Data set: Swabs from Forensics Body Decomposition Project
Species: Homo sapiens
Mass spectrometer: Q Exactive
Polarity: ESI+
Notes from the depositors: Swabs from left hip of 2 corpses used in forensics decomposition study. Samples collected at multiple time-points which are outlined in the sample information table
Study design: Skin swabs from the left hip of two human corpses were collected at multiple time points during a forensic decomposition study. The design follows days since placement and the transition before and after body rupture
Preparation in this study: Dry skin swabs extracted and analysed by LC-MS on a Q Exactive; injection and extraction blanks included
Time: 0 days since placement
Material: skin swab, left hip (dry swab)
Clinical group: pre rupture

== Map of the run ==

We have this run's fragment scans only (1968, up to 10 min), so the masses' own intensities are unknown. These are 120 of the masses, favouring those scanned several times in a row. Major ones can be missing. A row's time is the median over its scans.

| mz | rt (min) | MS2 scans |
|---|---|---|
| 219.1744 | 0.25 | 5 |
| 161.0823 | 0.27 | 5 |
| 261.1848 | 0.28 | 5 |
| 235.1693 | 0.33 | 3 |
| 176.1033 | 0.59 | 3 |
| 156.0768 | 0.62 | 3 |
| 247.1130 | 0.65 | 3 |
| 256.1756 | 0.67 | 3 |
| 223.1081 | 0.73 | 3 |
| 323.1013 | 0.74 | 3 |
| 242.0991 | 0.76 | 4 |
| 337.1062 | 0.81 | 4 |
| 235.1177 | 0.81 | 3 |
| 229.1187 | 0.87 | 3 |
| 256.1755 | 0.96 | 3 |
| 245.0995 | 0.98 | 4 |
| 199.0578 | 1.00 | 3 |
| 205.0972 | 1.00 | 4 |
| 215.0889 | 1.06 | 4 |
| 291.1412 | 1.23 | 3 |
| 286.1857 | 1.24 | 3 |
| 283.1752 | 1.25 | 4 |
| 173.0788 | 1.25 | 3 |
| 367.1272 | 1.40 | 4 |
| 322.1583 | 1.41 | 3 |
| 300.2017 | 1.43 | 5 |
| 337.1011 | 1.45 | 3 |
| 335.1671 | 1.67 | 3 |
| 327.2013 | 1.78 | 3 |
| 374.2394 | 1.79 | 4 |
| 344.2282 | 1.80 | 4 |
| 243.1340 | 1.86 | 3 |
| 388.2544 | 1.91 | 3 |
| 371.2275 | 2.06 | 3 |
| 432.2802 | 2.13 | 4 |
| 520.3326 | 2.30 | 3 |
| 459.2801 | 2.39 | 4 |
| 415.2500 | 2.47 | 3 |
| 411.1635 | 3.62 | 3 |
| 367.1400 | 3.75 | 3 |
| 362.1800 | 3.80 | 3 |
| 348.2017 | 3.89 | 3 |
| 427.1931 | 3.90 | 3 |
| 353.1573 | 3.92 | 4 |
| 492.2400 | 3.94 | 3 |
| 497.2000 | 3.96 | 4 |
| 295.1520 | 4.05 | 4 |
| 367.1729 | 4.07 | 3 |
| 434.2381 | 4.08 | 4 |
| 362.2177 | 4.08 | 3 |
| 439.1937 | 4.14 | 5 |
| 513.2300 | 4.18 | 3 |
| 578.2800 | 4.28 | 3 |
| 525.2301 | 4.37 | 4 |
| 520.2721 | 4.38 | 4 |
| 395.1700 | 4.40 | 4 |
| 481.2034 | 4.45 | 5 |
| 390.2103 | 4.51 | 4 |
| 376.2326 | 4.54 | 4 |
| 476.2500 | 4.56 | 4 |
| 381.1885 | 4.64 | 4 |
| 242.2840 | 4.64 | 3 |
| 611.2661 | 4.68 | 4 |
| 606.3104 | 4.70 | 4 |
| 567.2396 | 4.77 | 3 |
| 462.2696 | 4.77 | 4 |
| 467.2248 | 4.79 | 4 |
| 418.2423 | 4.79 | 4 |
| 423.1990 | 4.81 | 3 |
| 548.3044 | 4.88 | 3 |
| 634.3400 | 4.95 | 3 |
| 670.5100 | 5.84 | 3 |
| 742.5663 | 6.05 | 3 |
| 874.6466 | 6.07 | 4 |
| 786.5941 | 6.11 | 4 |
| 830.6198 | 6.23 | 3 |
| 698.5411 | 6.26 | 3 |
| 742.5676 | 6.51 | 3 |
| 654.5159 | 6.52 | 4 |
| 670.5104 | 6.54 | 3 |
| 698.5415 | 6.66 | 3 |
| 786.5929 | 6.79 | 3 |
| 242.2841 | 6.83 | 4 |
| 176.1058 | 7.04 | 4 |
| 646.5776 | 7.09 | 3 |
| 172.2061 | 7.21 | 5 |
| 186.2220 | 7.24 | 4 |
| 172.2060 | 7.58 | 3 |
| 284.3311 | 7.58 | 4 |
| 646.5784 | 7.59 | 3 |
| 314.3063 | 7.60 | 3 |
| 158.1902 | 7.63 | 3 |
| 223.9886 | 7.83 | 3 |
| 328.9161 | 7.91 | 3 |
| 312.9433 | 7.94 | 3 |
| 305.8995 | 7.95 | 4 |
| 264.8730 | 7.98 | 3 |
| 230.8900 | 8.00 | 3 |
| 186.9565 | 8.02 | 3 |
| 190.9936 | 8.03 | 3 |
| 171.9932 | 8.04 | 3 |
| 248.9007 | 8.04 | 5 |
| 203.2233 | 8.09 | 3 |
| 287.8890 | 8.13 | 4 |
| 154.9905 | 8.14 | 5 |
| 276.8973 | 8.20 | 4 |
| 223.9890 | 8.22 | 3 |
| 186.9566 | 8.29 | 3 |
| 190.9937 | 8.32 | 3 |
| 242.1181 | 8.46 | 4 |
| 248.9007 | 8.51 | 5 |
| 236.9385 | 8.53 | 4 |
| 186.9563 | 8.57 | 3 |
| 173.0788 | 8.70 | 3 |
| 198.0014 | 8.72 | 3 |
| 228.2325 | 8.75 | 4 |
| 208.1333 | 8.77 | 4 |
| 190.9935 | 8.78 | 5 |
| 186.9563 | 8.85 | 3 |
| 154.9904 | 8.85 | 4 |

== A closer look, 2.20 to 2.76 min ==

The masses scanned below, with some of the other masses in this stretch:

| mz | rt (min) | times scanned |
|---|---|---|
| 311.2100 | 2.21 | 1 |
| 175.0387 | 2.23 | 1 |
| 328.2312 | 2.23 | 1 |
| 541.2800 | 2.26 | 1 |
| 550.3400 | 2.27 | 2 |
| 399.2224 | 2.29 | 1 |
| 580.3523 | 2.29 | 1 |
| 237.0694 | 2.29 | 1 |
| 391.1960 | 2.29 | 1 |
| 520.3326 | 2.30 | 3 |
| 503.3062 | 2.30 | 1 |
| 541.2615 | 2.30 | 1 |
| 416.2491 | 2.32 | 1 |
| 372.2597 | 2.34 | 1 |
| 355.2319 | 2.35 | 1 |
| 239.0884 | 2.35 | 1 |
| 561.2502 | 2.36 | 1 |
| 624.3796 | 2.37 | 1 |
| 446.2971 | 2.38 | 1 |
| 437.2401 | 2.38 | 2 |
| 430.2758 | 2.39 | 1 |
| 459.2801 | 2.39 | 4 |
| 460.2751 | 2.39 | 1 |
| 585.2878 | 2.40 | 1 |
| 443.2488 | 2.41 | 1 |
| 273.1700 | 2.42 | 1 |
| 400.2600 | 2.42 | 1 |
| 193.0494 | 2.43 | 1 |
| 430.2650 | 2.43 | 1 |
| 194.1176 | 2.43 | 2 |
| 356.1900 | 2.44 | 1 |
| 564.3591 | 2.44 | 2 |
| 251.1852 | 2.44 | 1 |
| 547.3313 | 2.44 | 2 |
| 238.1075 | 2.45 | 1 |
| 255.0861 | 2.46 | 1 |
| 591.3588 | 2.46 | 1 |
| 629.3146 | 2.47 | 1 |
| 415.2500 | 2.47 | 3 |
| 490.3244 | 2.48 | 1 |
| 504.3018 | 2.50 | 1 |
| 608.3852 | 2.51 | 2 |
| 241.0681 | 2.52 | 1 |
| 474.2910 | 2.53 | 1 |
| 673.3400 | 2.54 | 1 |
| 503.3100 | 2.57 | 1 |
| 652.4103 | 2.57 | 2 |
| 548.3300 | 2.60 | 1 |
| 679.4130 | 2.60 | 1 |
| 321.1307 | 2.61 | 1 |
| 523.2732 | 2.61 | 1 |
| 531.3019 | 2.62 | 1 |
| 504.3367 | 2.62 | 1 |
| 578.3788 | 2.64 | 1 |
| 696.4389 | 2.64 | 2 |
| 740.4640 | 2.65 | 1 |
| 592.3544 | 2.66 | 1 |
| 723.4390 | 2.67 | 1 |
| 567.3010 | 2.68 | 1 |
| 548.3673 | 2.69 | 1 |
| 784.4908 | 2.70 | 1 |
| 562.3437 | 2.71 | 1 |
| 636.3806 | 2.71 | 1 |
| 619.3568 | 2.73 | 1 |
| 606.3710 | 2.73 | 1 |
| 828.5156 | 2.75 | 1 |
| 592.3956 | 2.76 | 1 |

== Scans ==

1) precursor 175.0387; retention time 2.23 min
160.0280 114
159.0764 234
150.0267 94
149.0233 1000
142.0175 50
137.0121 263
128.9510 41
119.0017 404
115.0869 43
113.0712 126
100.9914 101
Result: Tentative composition C10H7O3+. Some main peaks are unassigned, so the spectrum may be mixed.

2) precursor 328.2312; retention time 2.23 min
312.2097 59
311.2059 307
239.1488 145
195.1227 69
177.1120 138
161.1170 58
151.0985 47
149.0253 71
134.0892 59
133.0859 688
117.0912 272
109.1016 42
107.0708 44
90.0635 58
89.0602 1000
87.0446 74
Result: Ion C14H34NO7+, likely [M+NH4]+ of C14H30O7; structure open.
Peak formulas, by exact mass:
  311.2059 = C14H31O7+
  239.1488 = C10H23O6+
  195.1227 = C8H19O5+
  161.1170 = C8H17O3+
  117.0912 = C6H13O2+
  109.1016 = C8H13+
  107.0708 = C4H11O3+
  89.0602 = C4H9O2+
  87.0446 = C4H7O2+
Possible structures for C14H30O7 [M+NH4]+ (probability):
  CCOCCOCCOCCOCCOCCOCCO 0.48
  CCC(O)COCCOCCOCCOCCOCCO 0.03
  not listed 0.49

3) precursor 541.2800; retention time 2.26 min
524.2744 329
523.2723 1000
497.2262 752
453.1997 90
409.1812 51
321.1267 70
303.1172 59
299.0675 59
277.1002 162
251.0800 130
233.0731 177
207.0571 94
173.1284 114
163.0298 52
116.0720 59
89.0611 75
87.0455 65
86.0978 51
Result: Tentative composition C22H46NaO13+. This ion alone may not settle the call.

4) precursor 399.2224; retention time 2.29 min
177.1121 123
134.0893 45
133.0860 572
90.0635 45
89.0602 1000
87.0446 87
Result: Ion C17H35O10+, likely [M+H]+ of C17H34O10; structure open.
Peak formulas, by exact mass:
  89.0602 = C4H9O2+
  87.0446 = C4H7O2+
Possible structures for C17H34O10 [M+H]+ (probability):
  O=COCCOCCOCCOCCOCCOCCOCCOCCO (in silico) 0.18
  O=C(O)CCOCCOCCOCCOCCOCCOCCOCCO 0.09
  not listed 0.73

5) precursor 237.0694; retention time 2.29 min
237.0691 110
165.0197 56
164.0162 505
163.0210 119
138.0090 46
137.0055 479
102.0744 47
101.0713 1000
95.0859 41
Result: Ion C11H13N2O2S+, likely [M+H]+ of C11H12N2O2S; structure open.
Peak formulas, by exact mass:
  237.0691 = precursor
  164.0162 = C8H6NOS+
  163.0210 = C9H7OS+
  137.0055 = C7H5OS+
  101.0713 = C4H9N2O+
  95.0859 = C7H11+

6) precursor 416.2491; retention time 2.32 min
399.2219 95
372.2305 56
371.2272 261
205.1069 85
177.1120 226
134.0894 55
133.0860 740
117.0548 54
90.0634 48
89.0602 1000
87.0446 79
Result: Comes out with scan 4, and the two masses fit one molecule, C17H34O10, as [M+H]+ there and [M+NH4]+ here. That would make the ion C17H38NO10+.
Peak formulas, by exact mass:
  399.2219 = C17H35O10+
  371.2272 = C16H35O9+
  205.1069 = C9H17O5+
  117.0548 = C5H9O3+
  89.0602 = C4H9O2+
  87.0446 = C4H7O2+
Possible structures for C17H34O10 [M+NH4]+ (probability):
  O=COCCOCCOCCOCCOCCOCCOCCOCCO (in silico) 0.20
  not listed 0.80

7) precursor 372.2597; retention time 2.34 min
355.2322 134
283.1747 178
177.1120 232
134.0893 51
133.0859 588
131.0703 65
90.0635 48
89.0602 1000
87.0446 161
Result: Ion C16H38NO8+, likely [M+NH4]+ of C16H34O8; structure open. Likely class: Organooxygen compounds.
Peak formulas, by exact mass:
  355.2322 = C16H35O8+
  283.1747 = C12H27O7+
  131.0703 = C6H11O3+
  89.0602 = C4H9O2+
  87.0446 = C4H7O2+

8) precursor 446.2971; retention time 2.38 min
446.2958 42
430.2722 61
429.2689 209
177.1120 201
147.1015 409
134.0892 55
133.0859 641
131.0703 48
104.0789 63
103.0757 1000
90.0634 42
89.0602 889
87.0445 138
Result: Ion C19H44NO10+, likely [M+NH4]+ of C19H40O10; structure open.
Peak formulas, by exact mass:
  446.2958 = precursor
  429.2689 = C19H41O10+
  147.1015 = C7H15O3+
  131.0703 = C6H11O3+
  103.0757 = C5H11O2+
  89.0602 = C4H9O2+
  87.0445 = C4H7O2+
Possible structures for C19H40O10 [M+NH4]+ (probability):
  nonaethylene glycol monomethyl ether, COCCOCCOCCOCCOCCOCCOCCOCCOCCO 0.50
  not listed 0.50

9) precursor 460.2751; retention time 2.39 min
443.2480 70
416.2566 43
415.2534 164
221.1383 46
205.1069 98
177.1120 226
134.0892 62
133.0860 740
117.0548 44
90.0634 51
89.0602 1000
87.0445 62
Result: Ion C19H42NO11+, likely [M+NH4]+ of C19H38O11; structure open.
Peak formulas, by exact mass:
  443.2480 = C19H39O11+
  415.2534 = C18H39O10+
  221.1383 = C10H21O5+
  205.1069 = C9H17O5+
  117.0548 = C5H9O3+
  89.0602 = C4H9O2+
  87.0445 = C4H7O2+
Possible structures for C19H38O11 [M+NH4]+ (probability):
  O=COCCOCCOCCOCCOCCOCCOCCOCCOCCO (in silico) 0.18
  O=C(O)CCOCCOCCOCCOCCOCCOCCOCCOCCO 0.12
  not listed 0.70

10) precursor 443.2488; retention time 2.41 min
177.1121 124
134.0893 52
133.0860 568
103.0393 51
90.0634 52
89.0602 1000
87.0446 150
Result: Appears at about the same time as scan 9, and together they fit one molecule, C19H38O11, as [M+NH4]+ there and [M+H]+ here. That would make the ion C19H39O11+.
Peak formulas, by exact mass:
  103.0393 = C4H7O3+
  89.0602 = C4H9O2+
  87.0446 = C4H7O2+
Possible structures for C19H38O11 [M+H]+ (probability):
  O=C(O)CCOCCOCCOCCOCCOCCOCCOCCOCCO 0.17
  O=COCCOCCOCCOCCOCCOCCOCCOCCOCCO (in silico) 0.14
  COC(=O)COCCOCCOCCOCCOCCOCCOCCOCCO 0.03
  not listed 0.66

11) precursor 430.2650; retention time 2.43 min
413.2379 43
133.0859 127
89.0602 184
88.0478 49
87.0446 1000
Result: Ion C18H40NO10+, likely [M+NH4]+ of C18H36O10; structure open.
Peak formulas, by exact mass:
  413.2379 = C18H37O10+
  89.0602 = C4H9O2+
  87.0446 = C4H7O2+
Possible structures for C18H36O10 [M+NH4]+ (probability):
  CC(=O)OCCOCCOCCOCCOCCOCCOCCOCCO (in silico) 0.19
  OCCOCCOCCOC=COCCOCCOCCOCCOCCO 0.04
  not listed 0.77

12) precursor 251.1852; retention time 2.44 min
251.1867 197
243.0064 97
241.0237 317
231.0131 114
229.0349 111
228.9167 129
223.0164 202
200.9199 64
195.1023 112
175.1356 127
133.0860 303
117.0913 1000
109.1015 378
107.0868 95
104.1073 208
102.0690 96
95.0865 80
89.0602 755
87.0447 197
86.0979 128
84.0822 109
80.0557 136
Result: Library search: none. No confident formula. By mass alone: 107.0868 C8H11+, 104.1073 C5H14NO+, 95.0865 C7H11+, 89.0602 C4H9O2+. Commonly read as 104.1073 (choline), 89.0602 (polyethylene glycol unit), though other structures fit.

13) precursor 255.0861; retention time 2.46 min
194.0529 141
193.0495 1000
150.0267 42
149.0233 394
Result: Ion C12H15O6+, likely [M+H]+ of C12H14O6; structure open.
Peak formulas, by exact mass:
  193.0495 = C10H9O4+
  149.0233 = C8H5O3+
Possible structures for C12H14O6 [M+H]+ (probability):
  Bis(2-Hydroxyethyl) terephthalate, O=C(OCCO)c1ccc(C(=O)OCCO)cc1 0.31
  bis(2-hydroxyethyl) benzene-1,2-dicarboxylate, O=C(OCCO)c1ccccc1C(=O)OCCO 0.16
  not listed 0.53

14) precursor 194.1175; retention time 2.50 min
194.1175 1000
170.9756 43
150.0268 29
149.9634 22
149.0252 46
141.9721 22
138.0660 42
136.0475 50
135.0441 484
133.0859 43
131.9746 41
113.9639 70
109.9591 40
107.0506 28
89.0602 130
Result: Tentative composition C11H16NO2+. The call may need more than this one scan.
Peak formulas, by exact mass:
  194.1175 = precursor
  135.0441 = C8H7O2+

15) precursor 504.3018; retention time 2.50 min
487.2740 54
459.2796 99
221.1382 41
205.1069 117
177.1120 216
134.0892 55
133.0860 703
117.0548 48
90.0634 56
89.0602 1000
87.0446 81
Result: Ion C21H46NO12+, likely [M+NH4]+ of C21H42O12; structure open.
Peak formulas, by exact mass:
  487.2740 = C21H43O12+
  459.2796 = C20H43O11+
  221.1382 = C10H21O5+
  205.1069 = C9H17O5+
  117.0548 = C5H9O3+
  89.0602 = C4H9O2+
  87.0446 = C4H7O2+
Possible structures for C21H42O12 [M+NH4]+ (probability):
  O=C(O)CCOCCOCCOCCOCCOCCOCCOCCOCCOCCO 0.15
  COC(=O)COCCOCCOCCOCCOCCOCCOCCOCCOCCO 0.07
  not listed 0.78

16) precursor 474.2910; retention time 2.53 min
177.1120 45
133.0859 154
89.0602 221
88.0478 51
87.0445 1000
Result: Ion C20H44NO11+, likely [M+NH4]+ of C20H40O11; structure open.
Peak formulas, by exact mass:
  89.0602 = C4H9O2+
  87.0445 = C4H7O2+
Possible structures for C20H40O11 [M+NH4]+ (probability):
  CC(=O)OCCOCCOCCOCCOCCOCCOCCOCCOCCO (in silico) 0.23
  not listed 0.77

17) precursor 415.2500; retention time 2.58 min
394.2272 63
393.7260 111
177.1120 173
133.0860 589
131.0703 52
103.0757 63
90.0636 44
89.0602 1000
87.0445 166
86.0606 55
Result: [M+H]+ of C18H38O10, probably Nonaethylene glycol, OCCOCCOCCOCCOCCOCCOCCOCCOCCO.
Peak formulas, by exact mass:
  131.0703 = C6H11O3+
  103.0757 = C5H11O2+
  89.0602 = C4H9O2+
  87.0445 = C4H7O2+
Possible structures for C18H38O10 [M+H]+ (probability):
  Nonaethylene glycol, OCCOCCOCCOCCOCCOCCOCCOCCOCCO 0.75
  not listed 0.25

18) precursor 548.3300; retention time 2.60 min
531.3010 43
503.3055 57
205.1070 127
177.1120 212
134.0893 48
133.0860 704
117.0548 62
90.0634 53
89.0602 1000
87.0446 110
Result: Ion C23H50NO13+, likely [M+NH4]+ of C23H46O13; structure open.
Peak formulas, by exact mass:
  531.3010 = C23H47O13+
  503.3055 = C22H47O12+
  205.1070 = C9H17O5+
  117.0548 = C5H9O3+
  89.0602 = C4H9O2+
  87.0446 = C4H7O2+
Possible structures for C23H46O13 [M+NH4]+ (probability):
  O=C(O)CCOCCOCCOCCOCCOCCOCCOCCOCCOCCOCCO 0.20
  COC(=O)COCCOCCOCCOCCOCCOCCOCCOCCOCCOCCO 0.12
  O=COCCOCCOCCOCCOCCOCCOCCOCCOCCOCCOCCO (in silico) 0.11
  not listed 0.57

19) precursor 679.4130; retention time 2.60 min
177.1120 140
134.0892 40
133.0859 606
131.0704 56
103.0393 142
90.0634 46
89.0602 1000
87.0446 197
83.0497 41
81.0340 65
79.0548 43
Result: [M+H]+ of C30H62O16, probably HO-PEG15-OH, OCCOCCOCCOCCOCCOCCOCCOCCOCCOCCOCCOCCOCCOCCOCCO.
Peak formulas, by exact mass:
  131.0704 = C6H11O3+
  103.0393 = C4H7O3+
  89.0602 = C4H9O2+
  87.0446 = C4H7O2+
  83.0497 = C5H7O+
  81.0340 = C5H5O+
  79.0548 = C6H7+
Possible structures for C30H62O16 [M+H]+ (probability):
  HO-PEG15-OH, OCCOCCOCCOCCOCCOCCOCCOCCOCCOCCOCCOCCOCCOCCOCCO 0.84
  not listed 0.16

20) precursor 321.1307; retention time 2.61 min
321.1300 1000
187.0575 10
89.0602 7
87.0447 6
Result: Tentative composition C15H22NaO6+.
Peak formulas, by exact mass:
  321.1300 = precursor
  187.0575 = C6H12NaO5+
  89.0602 = C4H9O2+
  87.0447 = C4H7O2+

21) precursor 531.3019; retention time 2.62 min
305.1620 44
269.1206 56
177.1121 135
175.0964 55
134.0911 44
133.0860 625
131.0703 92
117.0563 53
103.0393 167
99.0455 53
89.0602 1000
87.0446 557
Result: Comes out with scan 18, and together they fit one molecule, C23H46O13, as [M+NH4]+ there and [M+H]+ here. The ion is then C23H47O13+.
Peak formulas, by exact mass:
  175.0964 = C8H15O4+
  131.0703 = C6H11O3+
  103.0393 = C4H7O3+
  89.0602 = C4H9O2+
  87.0446 = C4H7O2+
Possible structures for C23H46O13 [M+H]+ (probability):
  O=C(O)CCOCCOCCOCCOCCOCCOCCOCCOCCOCCOCCO 0.23
  COC(=O)COCCOCCOCCOCCOCCOCCOCCOCCOCCOCCO 0.22
  not listed 0.55

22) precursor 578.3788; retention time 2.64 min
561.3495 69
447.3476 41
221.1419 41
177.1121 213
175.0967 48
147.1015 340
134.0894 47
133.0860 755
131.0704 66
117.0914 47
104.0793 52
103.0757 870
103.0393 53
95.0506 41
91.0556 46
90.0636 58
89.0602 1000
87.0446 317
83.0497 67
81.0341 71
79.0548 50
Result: Ion C25H56NO13+, likely [M+NH4]+ of C25H52O13; structure open. Likely class: Organooxygen compounds.
Peak formulas, by exact mass:
  561.3495 = C25H53O13+
  175.0967 = C8H15O4+
  147.1015 = C7H15O3+
  131.0704 = C6H11O3+
  117.0914 = C6H13O2+
  103.0757 = C5H11O2+
  103.0393 = C4H7O3+
  89.0602 = C4H9O2+
  87.0446 = C4H7O2+
  83.0497 = C5H7O+
  81.0341 = C5H5O+
  79.0548 = C6H7+

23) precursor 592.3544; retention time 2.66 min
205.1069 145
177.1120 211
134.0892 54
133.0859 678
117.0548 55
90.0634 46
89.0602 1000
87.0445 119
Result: Ion C25H54NO14+, likely [M+NH4]+ of C25H50O14; structure open.
Peak formulas, by exact mass:
  205.1069 = C9H17O5+
  117.0548 = C5H9O3+
  89.0602 = C4H9O2+
  87.0445 = C4H7O2+
Possible structures for C25H50O14 [M+NH4]+ (probability):
  O=C(O)CCOCCOCCOCCOCCOCCOCCOCCOCCOCCOCCOCCO 0.13
  O=COCCOCCOCCOCCOCCOCCOCCOCCOCCOCCOCCOCCO (in silico) 0.12
  COC(=O)COCCOCCOCCOCCOCCOCCOCCOCCOCCOCCOCCO 0.09
  not listed 0.66

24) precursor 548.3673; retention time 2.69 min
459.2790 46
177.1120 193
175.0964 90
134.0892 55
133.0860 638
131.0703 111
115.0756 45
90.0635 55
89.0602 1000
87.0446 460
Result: Ion C24H54NO12+, likely [M+NH4]+ of C24H50O12; structure open.
Peak formulas, by exact mass:
  459.2790 = C20H43O11+
  175.0964 = C8H15O4+
  131.0703 = C6H11O3+
  115.0756 = C6H11O2+
  89.0602 = C4H9O2+
  87.0446 = C4H7O2+
Possible structures for C24H50O12 [M+NH4]+ (probability):
  CCOCCOCCOCCOCCOCCOCCOCCOCCOCCOCCOCCO (in silico) 0.13
  not listed 0.87

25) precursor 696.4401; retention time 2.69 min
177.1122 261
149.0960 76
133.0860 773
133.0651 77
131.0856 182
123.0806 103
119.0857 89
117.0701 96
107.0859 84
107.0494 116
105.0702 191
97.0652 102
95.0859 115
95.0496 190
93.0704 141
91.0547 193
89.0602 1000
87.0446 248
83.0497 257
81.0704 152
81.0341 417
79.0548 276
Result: Comes out with scan 19, and together they fit one molecule, C30H62O16, as [M+H]+ there and [M+NH4]+ here. Tentatively HO-PEG15-OH, OCCOCCOCCOCCOCCOCCOCCOCCOCCOCCOCCOCCOCCOCCOCCO (C30H62O16, [M+NH4]+).
Peak formulas, by exact mass:
  149.0960 = C10H13O+
  133.0651 = C9H9O+
  131.0856 = C10H11+
  123.0806 = C8H11O+
  119.0857 = C9H11+
  117.0701 = C9H9+
  107.0859 = C8H11+
  107.0494 = C7H7O+
  105.0702 = C8H9+
  97.0652 = C6H9O+
  95.0859 = C7H11+
  95.0496 = C6H7O+
  93.0704 = C7H9+
  91.0547 = C7H7+
  89.0602 = C4H9O2+
  87.0446 = C4H7O2+
  83.0497 = C5H7O+
  81.0704 = C6H9+
  81.0341 = C5H5O+
  79.0548 = C6H7+
Possible structures for C30H62O16 [M+NH4]+ (probability):
  HO-PEG15-OH, OCCOCCOCCOCCOCCOCCOCCOCCOCCOCCOCCOCCOCCOCCOCCO 0.57
  not listed 0.43

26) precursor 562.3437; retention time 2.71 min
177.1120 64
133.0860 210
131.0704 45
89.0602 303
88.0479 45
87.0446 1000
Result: Ion C24H52NO13+, likely [M+NH4]+ of C24H48O13; structure open.
Peak formulas, by exact mass:
  131.0704 = C6H11O3+
  89.0602 = C4H9O2+
  87.0446 = C4H7O2+
Possible structures for C24H48O13 [M+NH4]+ (probability):
  CC(=O)OCCOCCOCCOCCOCCOCCOCCOCCOCCOCCOCCO (in silico) 0.22
  not listed 0.78

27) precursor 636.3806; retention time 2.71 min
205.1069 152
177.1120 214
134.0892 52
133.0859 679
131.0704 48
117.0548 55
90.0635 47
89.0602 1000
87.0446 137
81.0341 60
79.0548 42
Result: Ion C27H58NO15+, likely [M+NH4]+ of C27H54O15; structure open.
Peak formulas, by exact mass:
  205.1069 = C9H17O5+
  131.0704 = C6H11O3+
  117.0548 = C5H9O3+
  89.0602 = C4H9O2+
  87.0446 = C4H7O2+
  81.0341 = C5H5O+
  79.0548 = C6H7+
Possible structures for C27H54O15 [M+NH4]+ (probability):
  O=C(O)CCOCCOCCOCCOCCOCCOCCOCCOCCOCCOCCOCCOCCO 0.18
  COC(=O)COCCOCCOCCOCCOCCOCCOCCOCCOCCOCCOCCOCCO 0.13
  O=COCCOCCOCCOCCOCCOCCOCCOCCOCCOCCOCCOCCOCCO (in silico) 0.05
  not listed 0.64

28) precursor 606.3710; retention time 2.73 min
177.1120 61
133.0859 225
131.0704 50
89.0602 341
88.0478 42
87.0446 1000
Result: Ion C26H56NO14+, likely [M+NH4]+ of C26H52O14; structure open.
Peak formulas, by exact mass:
  131.0704 = C6H11O3+
  89.0602 = C4H9O2+
  87.0446 = C4H7O2+
Possible structures for C26H52O14 [M+NH4]+ (probability):
  CC(=O)OCCOCCOCCOCCOCCOCCOCCOCCOCCOCCOCCOCCO (in silico) 0.23
  not listed 0.77

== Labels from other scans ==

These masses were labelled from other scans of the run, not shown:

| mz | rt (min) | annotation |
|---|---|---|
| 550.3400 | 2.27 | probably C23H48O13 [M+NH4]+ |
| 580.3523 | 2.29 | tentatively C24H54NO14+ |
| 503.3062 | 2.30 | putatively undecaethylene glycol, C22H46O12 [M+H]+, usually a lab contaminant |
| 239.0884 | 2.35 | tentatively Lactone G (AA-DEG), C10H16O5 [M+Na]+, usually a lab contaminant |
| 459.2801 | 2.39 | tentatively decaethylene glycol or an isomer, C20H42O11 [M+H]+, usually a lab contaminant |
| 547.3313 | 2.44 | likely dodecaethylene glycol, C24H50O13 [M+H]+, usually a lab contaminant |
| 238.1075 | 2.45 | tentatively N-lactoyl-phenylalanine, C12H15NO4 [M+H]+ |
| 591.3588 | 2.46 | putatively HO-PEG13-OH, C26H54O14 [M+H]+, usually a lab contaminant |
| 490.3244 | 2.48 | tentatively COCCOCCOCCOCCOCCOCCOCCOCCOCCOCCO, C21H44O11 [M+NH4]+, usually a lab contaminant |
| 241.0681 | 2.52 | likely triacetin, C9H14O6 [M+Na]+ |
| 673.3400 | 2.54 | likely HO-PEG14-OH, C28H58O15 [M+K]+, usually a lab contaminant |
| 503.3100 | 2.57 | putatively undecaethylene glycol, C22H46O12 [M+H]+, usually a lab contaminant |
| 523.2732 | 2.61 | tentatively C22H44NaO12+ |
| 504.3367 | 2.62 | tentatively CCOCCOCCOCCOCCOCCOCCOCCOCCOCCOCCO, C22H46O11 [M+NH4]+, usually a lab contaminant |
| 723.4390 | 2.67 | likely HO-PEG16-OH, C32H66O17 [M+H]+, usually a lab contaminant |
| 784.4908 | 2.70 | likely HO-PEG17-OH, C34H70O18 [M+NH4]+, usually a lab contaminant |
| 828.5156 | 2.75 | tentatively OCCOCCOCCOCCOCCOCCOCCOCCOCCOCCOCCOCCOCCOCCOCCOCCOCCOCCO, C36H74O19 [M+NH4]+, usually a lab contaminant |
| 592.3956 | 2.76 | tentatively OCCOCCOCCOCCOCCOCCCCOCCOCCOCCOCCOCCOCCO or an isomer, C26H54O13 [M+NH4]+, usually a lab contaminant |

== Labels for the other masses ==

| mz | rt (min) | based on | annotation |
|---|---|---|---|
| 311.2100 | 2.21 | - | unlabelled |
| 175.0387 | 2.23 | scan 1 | tentatively C10H7O3+ (the spectrum may be mixed) |
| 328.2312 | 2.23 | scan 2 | probably C14H30O7 [M+NH4]+ |
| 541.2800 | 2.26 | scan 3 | tentatively C22H46NaO13+ |
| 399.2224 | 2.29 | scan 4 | probably C17H34O10 [M+H]+, in a PEG-type series, so probably a contaminant |
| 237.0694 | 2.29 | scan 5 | probably C11H12N2O2S [M+H]+ |
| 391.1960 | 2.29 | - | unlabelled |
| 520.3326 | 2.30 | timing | probably [M+NH4]+ of the molecule that gives 503.3062 (putatively undecaethylene glycol), usually a lab contaminant |
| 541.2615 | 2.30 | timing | probably [M+K]+ of the molecule that gives 503.3062 (putatively undecaethylene glycol), usually a lab contaminant |
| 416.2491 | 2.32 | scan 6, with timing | probably [M+NH4]+ of the molecule that gives 399.2224 (C17H34O10), in a PEG-type series, so probably a contaminant |
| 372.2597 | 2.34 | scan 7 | probably C16H34O8 [M+NH4]+ |
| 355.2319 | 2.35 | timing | probably [M+H]+ of the molecule that gives 372.2597 (C16H34O8) |
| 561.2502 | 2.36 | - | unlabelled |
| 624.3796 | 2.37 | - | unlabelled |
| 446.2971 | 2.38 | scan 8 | probably C19H40O10 [M+NH4]+, in a PEG-type series, so probably a contaminant |
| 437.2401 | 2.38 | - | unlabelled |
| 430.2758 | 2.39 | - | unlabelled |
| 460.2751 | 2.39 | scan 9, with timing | probably [M+NH4]+ of the molecule that gives 443.2488 (C19H38O11), in a PEG-type series, so probably a contaminant |
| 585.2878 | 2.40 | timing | probably [M+K]+ of the molecule that gives 547.3313 (likely dodecaethylene glycol), usually a lab contaminant |
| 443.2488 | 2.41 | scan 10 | probably C19H38O11 [M+H]+, in a PEG-type series, so probably a contaminant |
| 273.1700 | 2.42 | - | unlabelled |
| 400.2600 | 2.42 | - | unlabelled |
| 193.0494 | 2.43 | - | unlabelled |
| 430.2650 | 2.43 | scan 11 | probably C18H36O10 [M+NH4]+, in a PEG-type series, so probably a contaminant |
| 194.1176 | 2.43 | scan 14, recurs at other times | tentatively C11H16NO2+ (perhaps background, or a peak's tail) |
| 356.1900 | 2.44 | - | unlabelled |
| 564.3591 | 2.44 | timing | probably [M+NH4]+ of the molecule that gives 547.3313 (likely dodecaethylene glycol), usually a lab contaminant |
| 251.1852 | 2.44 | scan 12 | unlabelled |
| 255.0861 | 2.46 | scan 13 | probably C12H14O6 [M+H]+ |
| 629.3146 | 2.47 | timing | probably [M+K]+ of the molecule that gives 591.3588 (putatively HO-PEG13-OH), usually a lab contaminant |
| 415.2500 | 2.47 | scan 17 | likely Nonaethylene glycol, C18H38O10 [M+H]+, usually a lab contaminant |
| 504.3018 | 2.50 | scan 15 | probably C21H42O12 [M+NH4]+, in a PEG-type series, so probably a contaminant |
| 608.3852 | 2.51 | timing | probably [M+NH4]+ of the molecule that gives 591.3588 (putatively HO-PEG13-OH), usually a lab contaminant |
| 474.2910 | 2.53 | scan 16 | probably C20H40O11 [M+NH4]+, in a PEG-type series, so probably a contaminant |
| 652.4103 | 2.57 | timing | probably [M+NH4]+ of the molecule that gives 673.3400 (likely HO-PEG14-OH), usually a lab contaminant |
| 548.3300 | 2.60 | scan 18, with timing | probably [M+NH4]+ of the molecule that gives 531.3019 (C23H46O13) |
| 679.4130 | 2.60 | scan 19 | likely HO-PEG15-OH, C30H62O16 [M+H]+, usually a lab contaminant |
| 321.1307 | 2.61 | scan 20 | tentatively C15H22NaO6+ |
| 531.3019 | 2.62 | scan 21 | probably C23H46O13 [M+H]+ |
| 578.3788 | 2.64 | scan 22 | probably C25H52O13 [M+NH4]+, in a PEG-type series, so probably a contaminant |
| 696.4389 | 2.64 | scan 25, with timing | probably [M+NH4]+ of the molecule that gives 679.4130 (likely HO-PEG15-OH), usually a lab contaminant |
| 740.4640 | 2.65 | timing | probably [M+NH4]+ of the molecule that gives 723.4390 (likely HO-PEG16-OH), usually a lab contaminant |
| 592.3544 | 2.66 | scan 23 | probably C25H50O14 [M+NH4]+, in a PEG-type series, so probably a contaminant |
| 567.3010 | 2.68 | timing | probably [M+Na]+ of the molecule that gives 562.3437 (C24H48O13), in a PEG-type series, so probably a contaminant |
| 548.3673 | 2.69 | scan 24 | probably C24H50O12 [M+NH4]+ |
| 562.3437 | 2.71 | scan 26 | probably C24H48O13 [M+NH4]+, in a PEG-type series, so probably a contaminant |
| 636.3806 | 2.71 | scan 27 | probably C27H54O15 [M+NH4]+, in a PEG-type series, so probably a contaminant |
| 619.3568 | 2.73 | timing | probably [M+H]+ of the molecule that gives 636.3806 (C27H54O15), in a PEG-type series, so probably a contaminant |
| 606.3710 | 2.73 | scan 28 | probably C26H52O14 [M+NH4]+, in a PEG-type series, so probably a contaminant |

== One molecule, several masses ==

- At 2.29 min, 2 masses probably come from one molecule, C17H34O10, in a PEG-type series, so probably a contaminant: 399.2224 [M+H]+ and 416.2491 [M+NH4]+.
- At 2.30 min, 3 masses probably come from one molecule, putatively undecaethylene glycol (C22H46O12), usually a lab contaminant: 503.3062 [M+H]+, 520.3326 [M+NH4]+ and 541.2615 [M+K]+.
- At 2.34 min, 2 masses probably come from one molecule, C16H34O8: 372.2597 [M+NH4]+ and 355.2319 [M+H]+.
- At 2.41 min, 2 masses probably come from one molecule, C19H38O11, in a PEG-type series, so probably a contaminant: 443.2488 [M+H]+ and 460.2751 [M+NH4]+.
- At 2.44 min, 3 masses probably come from one molecule, likely dodecaethylene glycol (C24H50O13), usually a lab contaminant: 547.3313 [M+H]+, 564.3591 [M+NH4]+ and 585.2878 [M+K]+.
- At 2.46 min, 3 masses probably come from one molecule, putatively HO-PEG13-OH (C26H54O14), usually a lab contaminant: 591.3588 [M+H]+, 608.3852 [M+NH4]+ and 629.3146 [M+K]+.
- At 2.54 min, 2 masses probably come from one molecule, likely HO-PEG14-OH (C28H58O15), usually a lab contaminant: 673.3400 [M+K]+ and 652.4103 [M+NH4]+.
- At 2.60 min, 2 masses probably come from one molecule, likely HO-PEG15-OH (C30H62O16), usually a lab contaminant: 679.4130 [M+H]+ and 696.4389 [M+NH4]+.
- At 2.62 min, 2 masses probably come from one molecule, C23H46O13: 531.3019 [M+H]+ and 548.3300 [M+NH4]+.
- At 2.67 min, 2 masses probably come from one molecule, likely HO-PEG16-OH (C32H66O17), usually a lab contaminant: 723.4390 [M+H]+ and 740.4640 [M+NH4]+.
- At 2.71 min, 2 masses probably come from one molecule, C24H48O13, in a PEG-type series, so probably a contaminant: 562.3437 [M+NH4]+ and 567.3010 [M+Na]+.
- At 2.71 min, 2 masses probably come from one molecule, C27H54O15, in a PEG-type series, so probably a contaminant: 636.3806 [M+NH4]+ and 619.3568 [M+H]+.